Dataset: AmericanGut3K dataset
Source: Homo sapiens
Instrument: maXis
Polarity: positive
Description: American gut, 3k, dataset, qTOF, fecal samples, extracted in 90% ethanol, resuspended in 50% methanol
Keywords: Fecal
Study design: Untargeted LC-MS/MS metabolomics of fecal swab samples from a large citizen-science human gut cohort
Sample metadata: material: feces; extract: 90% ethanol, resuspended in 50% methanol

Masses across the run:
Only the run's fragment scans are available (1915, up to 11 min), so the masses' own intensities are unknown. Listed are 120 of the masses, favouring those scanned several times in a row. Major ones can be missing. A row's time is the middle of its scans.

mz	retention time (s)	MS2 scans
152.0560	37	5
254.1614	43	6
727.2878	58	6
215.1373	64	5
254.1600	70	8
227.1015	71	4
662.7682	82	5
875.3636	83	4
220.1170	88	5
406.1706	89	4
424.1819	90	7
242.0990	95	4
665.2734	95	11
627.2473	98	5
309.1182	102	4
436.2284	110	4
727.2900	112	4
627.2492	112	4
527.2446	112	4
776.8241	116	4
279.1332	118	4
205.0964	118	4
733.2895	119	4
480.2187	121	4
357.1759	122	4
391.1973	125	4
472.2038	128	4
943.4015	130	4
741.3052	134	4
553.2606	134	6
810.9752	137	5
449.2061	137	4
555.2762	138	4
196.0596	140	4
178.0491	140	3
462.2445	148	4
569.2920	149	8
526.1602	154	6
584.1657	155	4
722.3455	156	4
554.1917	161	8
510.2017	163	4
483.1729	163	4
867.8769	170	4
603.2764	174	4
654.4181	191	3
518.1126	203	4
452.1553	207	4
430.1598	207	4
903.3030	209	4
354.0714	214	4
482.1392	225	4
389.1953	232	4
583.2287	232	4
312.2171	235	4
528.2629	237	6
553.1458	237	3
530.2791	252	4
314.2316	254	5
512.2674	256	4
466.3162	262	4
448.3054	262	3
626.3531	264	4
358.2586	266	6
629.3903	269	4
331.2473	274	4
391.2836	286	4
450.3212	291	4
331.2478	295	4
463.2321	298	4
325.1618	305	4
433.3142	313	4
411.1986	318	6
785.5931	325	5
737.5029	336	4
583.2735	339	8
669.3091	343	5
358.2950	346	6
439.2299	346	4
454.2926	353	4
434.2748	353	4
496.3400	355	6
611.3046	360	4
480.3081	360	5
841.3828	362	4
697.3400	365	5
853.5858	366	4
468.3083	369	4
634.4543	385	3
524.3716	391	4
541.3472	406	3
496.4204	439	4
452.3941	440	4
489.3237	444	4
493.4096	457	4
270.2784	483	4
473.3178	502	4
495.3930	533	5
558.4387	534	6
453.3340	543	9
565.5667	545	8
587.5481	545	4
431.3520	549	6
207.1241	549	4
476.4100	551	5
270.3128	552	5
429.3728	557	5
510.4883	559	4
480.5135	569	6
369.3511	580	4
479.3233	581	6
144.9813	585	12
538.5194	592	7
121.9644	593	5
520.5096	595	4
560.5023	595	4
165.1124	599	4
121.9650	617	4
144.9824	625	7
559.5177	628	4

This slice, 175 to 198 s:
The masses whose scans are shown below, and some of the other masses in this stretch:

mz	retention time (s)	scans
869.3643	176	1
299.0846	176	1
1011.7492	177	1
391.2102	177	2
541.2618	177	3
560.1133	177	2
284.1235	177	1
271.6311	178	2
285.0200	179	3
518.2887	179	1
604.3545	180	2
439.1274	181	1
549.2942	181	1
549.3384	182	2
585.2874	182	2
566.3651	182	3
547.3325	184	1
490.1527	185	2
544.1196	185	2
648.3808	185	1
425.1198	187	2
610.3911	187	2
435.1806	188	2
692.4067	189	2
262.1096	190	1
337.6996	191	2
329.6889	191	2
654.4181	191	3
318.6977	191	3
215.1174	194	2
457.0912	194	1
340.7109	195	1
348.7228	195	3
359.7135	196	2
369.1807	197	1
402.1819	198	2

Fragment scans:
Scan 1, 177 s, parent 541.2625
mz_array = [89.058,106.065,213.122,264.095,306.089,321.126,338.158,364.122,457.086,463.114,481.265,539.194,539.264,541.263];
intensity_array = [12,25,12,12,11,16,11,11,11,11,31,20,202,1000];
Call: Ion formula probably C22H46KO12+. A better scan would help confirm this.

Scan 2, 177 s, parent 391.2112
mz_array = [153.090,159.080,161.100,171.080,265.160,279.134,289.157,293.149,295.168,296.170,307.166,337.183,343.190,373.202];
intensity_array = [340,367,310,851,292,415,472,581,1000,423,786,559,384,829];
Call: C22H31O6+; most likely C22H30O6 as [M+H]+. No structure assigned.
Ranked candidates for C22H30O6 [M+H]+: COC(O)C(=O)C1(O)CCC2C3CCC4=CC(=O)C=CC4(C)C3C(O)CC21C (0.10); CC12C=CC(=O)C=C1CCC1C2C(O)CC2(C)C1CCC2(O)C(C)(O)C(=O)O (0.09); COC1CC2C3CCC4=CC(=O)C=CC4(C)C3C(O)CC2(C)C1(O)C(=O)CO (0.08); COOC1(C(=O)CO)CCC2C3CCC4=CC(=O)C=CC4(C)C3C(O)CC21C (0.06); COC1(C(=O)CO)C(O)CC2C3CCC4=CC(=O)C=CC4(C)C3C(O)CC21C (0.06); other (0.61)

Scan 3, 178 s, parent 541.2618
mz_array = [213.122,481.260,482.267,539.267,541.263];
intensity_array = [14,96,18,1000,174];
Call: Ion formula probably C22H46KO12+. A better scan would help confirm this. Much of the strong signal is not assigned to this ion.

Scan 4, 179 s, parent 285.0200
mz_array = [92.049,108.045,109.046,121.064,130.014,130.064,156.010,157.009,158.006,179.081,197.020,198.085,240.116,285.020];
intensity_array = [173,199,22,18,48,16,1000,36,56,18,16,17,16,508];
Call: Formula C10H9ClN4O2S, ion [M+H]+. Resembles Sulfachloropyridazine (Nc1ccc(S(=O)(=O)Nc2ccc(Cl)nn2)cc1) but not peak for peak; possibly an isomer.

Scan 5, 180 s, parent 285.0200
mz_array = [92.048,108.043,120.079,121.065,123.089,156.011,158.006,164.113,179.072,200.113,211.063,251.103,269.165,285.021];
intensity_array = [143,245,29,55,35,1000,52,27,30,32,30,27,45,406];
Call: Likely Sulfachloropyridazine, Nc1ccc(S(=O)(=O)Nc2ccc(Cl)nn2)cc1 (C10H9ClN4O2S, [M+H]+). Likely class: Benzene and substituted derivatives.
Ranked candidates for C10H9ClN4O2S [M+H]+: Sulfachloropyridazine, Nc1ccc(S(=O)(=O)Nc2ccc(Cl)nn2)cc1 (0.86); Sulfaclozine, Nc1ccc(S(=O)(=O)Nc2cncc(Cl)n2)cc1 (0.04); other (0.10)

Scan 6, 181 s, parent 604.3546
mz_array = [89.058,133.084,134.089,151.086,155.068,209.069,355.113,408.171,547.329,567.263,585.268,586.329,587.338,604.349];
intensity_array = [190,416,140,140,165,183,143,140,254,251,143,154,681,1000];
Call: The ion is C26H54NO14+. A better scan would help confirm this.

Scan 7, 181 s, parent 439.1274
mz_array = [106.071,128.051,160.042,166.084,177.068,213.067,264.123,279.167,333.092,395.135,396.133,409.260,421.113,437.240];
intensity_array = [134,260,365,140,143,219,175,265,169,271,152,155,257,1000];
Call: Precursor loses H2O to 421.113, CO2 to 395.135.

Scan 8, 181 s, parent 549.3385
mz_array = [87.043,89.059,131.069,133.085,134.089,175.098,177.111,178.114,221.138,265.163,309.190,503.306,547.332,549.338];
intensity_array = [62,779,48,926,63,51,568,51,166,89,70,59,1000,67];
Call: By mass alone: 89.059 C4H9O2+, 87.043 C4H7O2+. Often a marker: 89.059 (polyethylene glycol unit); isomers are possible.

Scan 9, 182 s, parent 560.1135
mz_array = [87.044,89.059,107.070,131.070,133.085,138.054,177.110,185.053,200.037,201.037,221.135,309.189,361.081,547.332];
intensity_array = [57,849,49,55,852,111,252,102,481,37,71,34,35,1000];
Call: Ion formula probably C22H24F2N3O10S+. A better scan would help confirm this.
Ranked candidates for C22H23F2N3O10S [M+H]+: COc1ccnc(CS(=O)c2nc3ccc(OC(F)F)cc3n2C2OC(C(=O)O)C(O)C(O)C2O)c1OC (in silico) (0.11); other (0.89)

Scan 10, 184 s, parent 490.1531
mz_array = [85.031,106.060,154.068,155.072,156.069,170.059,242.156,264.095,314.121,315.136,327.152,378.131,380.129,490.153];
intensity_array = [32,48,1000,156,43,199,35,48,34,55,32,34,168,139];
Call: Ion formula probably C24H28NO8S+. Likely class: Organooxygen compounds.
Ranked candidates for C24H27NO8S [M+H]+: 4-Hydroxy duloxetine glucuronide, CNCCC(Oc1ccc(OC2OC(C(=O)O)C(O)C(O)C2O)c2ccccc12)c1cccs1 (0.39); CNCCC(Oc1cccc2c(OC3OC(C(=O)O)C(O)C(O)C3O)cccc12)c1cccs1 (0.08); CNCCC(Oc1cccc2cc(OC3OC(C(=O)O)C(O)C(O)C3O)ccc12)c1cccs1 (0.07); other (0.46)

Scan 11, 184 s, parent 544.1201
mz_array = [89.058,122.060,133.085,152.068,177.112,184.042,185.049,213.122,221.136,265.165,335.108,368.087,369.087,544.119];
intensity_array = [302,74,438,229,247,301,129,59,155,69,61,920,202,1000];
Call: [M+H]+ of C22H23F2N3O9S; a weak lead is COc1ccnc(CSc2nc3cc(OC(F)F)ccc3n2C2OC(C(=O)O)C(O)C(O)C2O)c1OC or something close to it.
Ranked candidates for C22H23F2N3O9S [M+H]+: COc1ccnc(CSc2nc3cc(OC(F)F)ccc3n2C2OC(C(=O)O)C(O)C(O)C2O)c1OC (0.35); COc1ccnc(CSc2nc3ccc(OC(F)F)cc3n2C2OC(C(=O)O)C(O)C(O)C2O)c1OC (in silico) (0.05); other (0.60)

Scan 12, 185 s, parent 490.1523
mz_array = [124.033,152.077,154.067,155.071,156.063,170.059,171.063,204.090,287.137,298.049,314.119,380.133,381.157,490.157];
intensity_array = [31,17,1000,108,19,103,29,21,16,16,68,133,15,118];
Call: C24H28NO8S+; most likely C24H27NO8S as [M+H]+. No structure assigned. Likely class: Organooxygen compounds.
Ranked candidates for C24H27NO8S [M+H]+: 4-Hydroxy duloxetine glucuronide, CNCCC(Oc1ccc(OC2OC(C(=O)O)C(O)C(O)C2O)c2ccccc12)c1cccs1 (0.26); CNCCC(Oc1cccc2c(OC3OC(C(=O)O)C(O)C(O)C3O)cccc12)c1cccs1 (0.19); CNCCC(Oc1cccc2cc(OC3OC(C(=O)O)C(O)C(O)C3O)ccc12)c1cccs1 (0.11); other (0.44)

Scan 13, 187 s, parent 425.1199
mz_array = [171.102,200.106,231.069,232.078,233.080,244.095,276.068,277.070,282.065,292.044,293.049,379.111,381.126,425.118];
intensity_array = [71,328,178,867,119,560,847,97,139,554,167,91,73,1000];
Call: Tentative formulas, best first: C19H25N2O5S2+ 0.51. If right, neutral C19H24N2O5S2, [M+H]+. Precursor loses CH2O2 to 379.111.

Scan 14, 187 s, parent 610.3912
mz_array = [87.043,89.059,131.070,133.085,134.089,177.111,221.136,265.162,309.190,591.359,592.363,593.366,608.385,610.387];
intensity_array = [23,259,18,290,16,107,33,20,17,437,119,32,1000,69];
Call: Tentatively HO-PEG13-OH, OCCOCCOCCOCCOCCOCCOCCOCCOCCOCCOCCOCCOCCO (C26H54O14, [M+NH4]+). The selected precursor is its M+2 isotope peak.

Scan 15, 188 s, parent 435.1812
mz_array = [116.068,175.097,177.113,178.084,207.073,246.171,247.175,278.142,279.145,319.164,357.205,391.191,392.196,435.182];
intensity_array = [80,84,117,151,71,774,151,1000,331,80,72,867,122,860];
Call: Precursor loses CO2 to 391.191. By mass alone: 116.068 C5H10NO2+.

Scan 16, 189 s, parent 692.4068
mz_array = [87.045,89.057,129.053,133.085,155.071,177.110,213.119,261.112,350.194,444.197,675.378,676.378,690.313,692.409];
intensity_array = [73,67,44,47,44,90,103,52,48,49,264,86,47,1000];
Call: Tentative formulas, best first: C34H59N3NaO10+ 0.22. Precursor loses NH3 to 675.378.

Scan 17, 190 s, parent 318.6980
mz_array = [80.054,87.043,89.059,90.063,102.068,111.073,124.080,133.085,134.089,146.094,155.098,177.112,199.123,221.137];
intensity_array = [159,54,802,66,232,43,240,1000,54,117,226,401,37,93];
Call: By mass alone: 89.059 C4H9O2+, 87.043 C4H7O2+. Often a marker: 89.059 (polyethylene glycol unit); isomers are possible.

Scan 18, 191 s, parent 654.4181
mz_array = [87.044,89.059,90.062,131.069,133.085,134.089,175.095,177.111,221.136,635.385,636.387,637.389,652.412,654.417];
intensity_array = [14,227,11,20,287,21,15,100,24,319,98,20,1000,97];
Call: Likely HO-PEG14-OH, OCCOCCOCCOCCOCCOCCOCCOCCOCCOCCOCCOCCOCCOCCO (C28H58O15, [M+NH4]+). The selected precursor is its M+2 isotope peak.

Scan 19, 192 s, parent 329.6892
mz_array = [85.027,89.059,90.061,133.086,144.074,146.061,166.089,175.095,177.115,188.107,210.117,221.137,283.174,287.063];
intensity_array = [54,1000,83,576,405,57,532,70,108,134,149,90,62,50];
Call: By mass alone: 89.059 C4H9O2+, 85.027 C4H5O2+. Often a marker: 89.059 (polyethylene glycol unit); isomers are possible.

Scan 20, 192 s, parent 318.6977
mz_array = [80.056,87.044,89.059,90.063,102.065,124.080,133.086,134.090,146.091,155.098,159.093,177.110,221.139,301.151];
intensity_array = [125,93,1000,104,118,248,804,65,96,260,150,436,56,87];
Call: By mass alone: 89.059 C4H9O2+, 87.044 C4H7O2+. Often a marker: 89.059 (polyethylene glycol unit); isomers are possible.

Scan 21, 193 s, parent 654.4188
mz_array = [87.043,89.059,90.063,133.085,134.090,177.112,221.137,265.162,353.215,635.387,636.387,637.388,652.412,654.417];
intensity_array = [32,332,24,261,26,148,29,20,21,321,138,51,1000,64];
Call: Likely HO-PEG14-OH, OCCOCCOCCOCCOCCOCCOCCOCCOCCOCCOCCOCCOCCOCCO (C28H58O15, [M+NH4]+). The selected precursor is its M+2 isotope peak.

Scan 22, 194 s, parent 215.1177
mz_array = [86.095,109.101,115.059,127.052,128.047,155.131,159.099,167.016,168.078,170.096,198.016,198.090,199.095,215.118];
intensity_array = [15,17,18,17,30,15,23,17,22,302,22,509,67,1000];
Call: The ion is C13H15N2O+.

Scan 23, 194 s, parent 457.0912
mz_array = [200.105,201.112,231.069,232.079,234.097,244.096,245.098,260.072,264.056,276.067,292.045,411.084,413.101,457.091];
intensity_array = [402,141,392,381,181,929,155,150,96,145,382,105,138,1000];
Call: Tentative formulas, best first: C18H21N2O10S+ 0.62. If right, neutral C18H20N2O10S, [M+H]+. Precursor loses CH2O2 to 411.084.

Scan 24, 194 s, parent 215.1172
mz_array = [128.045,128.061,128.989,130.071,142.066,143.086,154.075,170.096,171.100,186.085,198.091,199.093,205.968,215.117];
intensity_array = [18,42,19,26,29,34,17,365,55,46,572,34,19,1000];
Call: Tentative formulas, best first: C13H15N2O+ 0.91. If right, neutral C13H14N2O, [M+H]+. By mass alone: 170.096 C12H12N+.

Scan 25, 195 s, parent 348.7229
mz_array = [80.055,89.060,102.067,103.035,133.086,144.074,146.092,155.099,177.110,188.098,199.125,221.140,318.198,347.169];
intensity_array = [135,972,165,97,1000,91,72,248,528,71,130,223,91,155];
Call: By mass alone: 133.086 C6H13O3+, 89.060 C4H9O2+. Often a marker: 133.086 (polyethylene glycol unit), 89.060 (polyethylene glycol unit); isomers are possible.

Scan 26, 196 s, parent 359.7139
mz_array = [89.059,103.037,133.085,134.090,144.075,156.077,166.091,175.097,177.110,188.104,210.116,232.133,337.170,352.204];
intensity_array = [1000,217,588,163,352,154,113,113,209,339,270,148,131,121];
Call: By mass alone: 144.075 C5H10N3O2+, 103.037 C4H7O3+, 89.059 C4H9O2+. Often a marker: 89.059 (polyethylene glycol unit); isomers are possible.

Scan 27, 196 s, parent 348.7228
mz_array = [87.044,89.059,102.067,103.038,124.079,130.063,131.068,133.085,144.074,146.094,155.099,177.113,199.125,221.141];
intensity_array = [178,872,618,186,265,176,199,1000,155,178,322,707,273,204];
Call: By mass alone: 103.038 C4H7O3+, 89.059 C4H9O2+, 87.044 C4H7O2+. Often a marker: 89.059 (polyethylene glycol unit); isomers are possible.

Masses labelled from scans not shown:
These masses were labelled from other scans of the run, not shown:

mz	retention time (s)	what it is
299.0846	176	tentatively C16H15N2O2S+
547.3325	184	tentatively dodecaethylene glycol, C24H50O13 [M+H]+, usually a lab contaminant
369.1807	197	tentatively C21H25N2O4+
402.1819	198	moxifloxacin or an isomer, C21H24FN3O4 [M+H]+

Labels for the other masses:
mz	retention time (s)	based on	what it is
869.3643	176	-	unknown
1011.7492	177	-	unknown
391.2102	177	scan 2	probably C22H30O6 [M+H]+
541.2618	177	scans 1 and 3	tentatively C22H46KO12+
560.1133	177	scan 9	tentatively C22H24F2N3O10S+
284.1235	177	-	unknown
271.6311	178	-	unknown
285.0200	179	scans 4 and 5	likely Sulfachloropyridazine, C10H9ClN4O2S [M+H]+, often an added standard
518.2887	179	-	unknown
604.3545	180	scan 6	probably C26H54NO14+
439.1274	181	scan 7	unknown
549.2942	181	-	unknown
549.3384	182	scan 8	unknown
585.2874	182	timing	probably [M+K]+ of the molecule that gives 547.3325 (tentatively dodecaethylene glycol), usually a lab contaminant
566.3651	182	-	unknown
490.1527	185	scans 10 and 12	probably C24H27NO8S [M+H]+
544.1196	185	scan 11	tentatively COc1ccnc(CSc2nc3cc(OC(F)F)ccc3n2C2OC(C(=O)O)C(O)C(O)C2O)c1OC or an isomer, C22H23F2N3O9S [M+H]+
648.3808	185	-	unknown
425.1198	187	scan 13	unknown
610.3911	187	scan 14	perhaps an isotope peak of C26H58NO14+
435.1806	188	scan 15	unknown
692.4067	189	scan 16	unknown
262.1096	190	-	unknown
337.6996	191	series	likely a PEG-type polymer or detergent, one of a series with steps of C2H4O
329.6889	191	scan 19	unknown
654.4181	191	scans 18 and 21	perhaps an isotope peak of C28H62NO15+
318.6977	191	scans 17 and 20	unknown
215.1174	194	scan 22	C13H15N2O+
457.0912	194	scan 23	unknown
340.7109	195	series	likely a PEG-type polymer or detergent, one of a series with steps of C2H4O
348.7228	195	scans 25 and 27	unknown
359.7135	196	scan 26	unknown

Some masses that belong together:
- At 184 s, 2 masses probably come from one molecule, tentatively dodecaethylene glycol (C24H50O13), usually a lab contaminant: 547.3325 [M+H]+ and 585.2874 [M+K]+.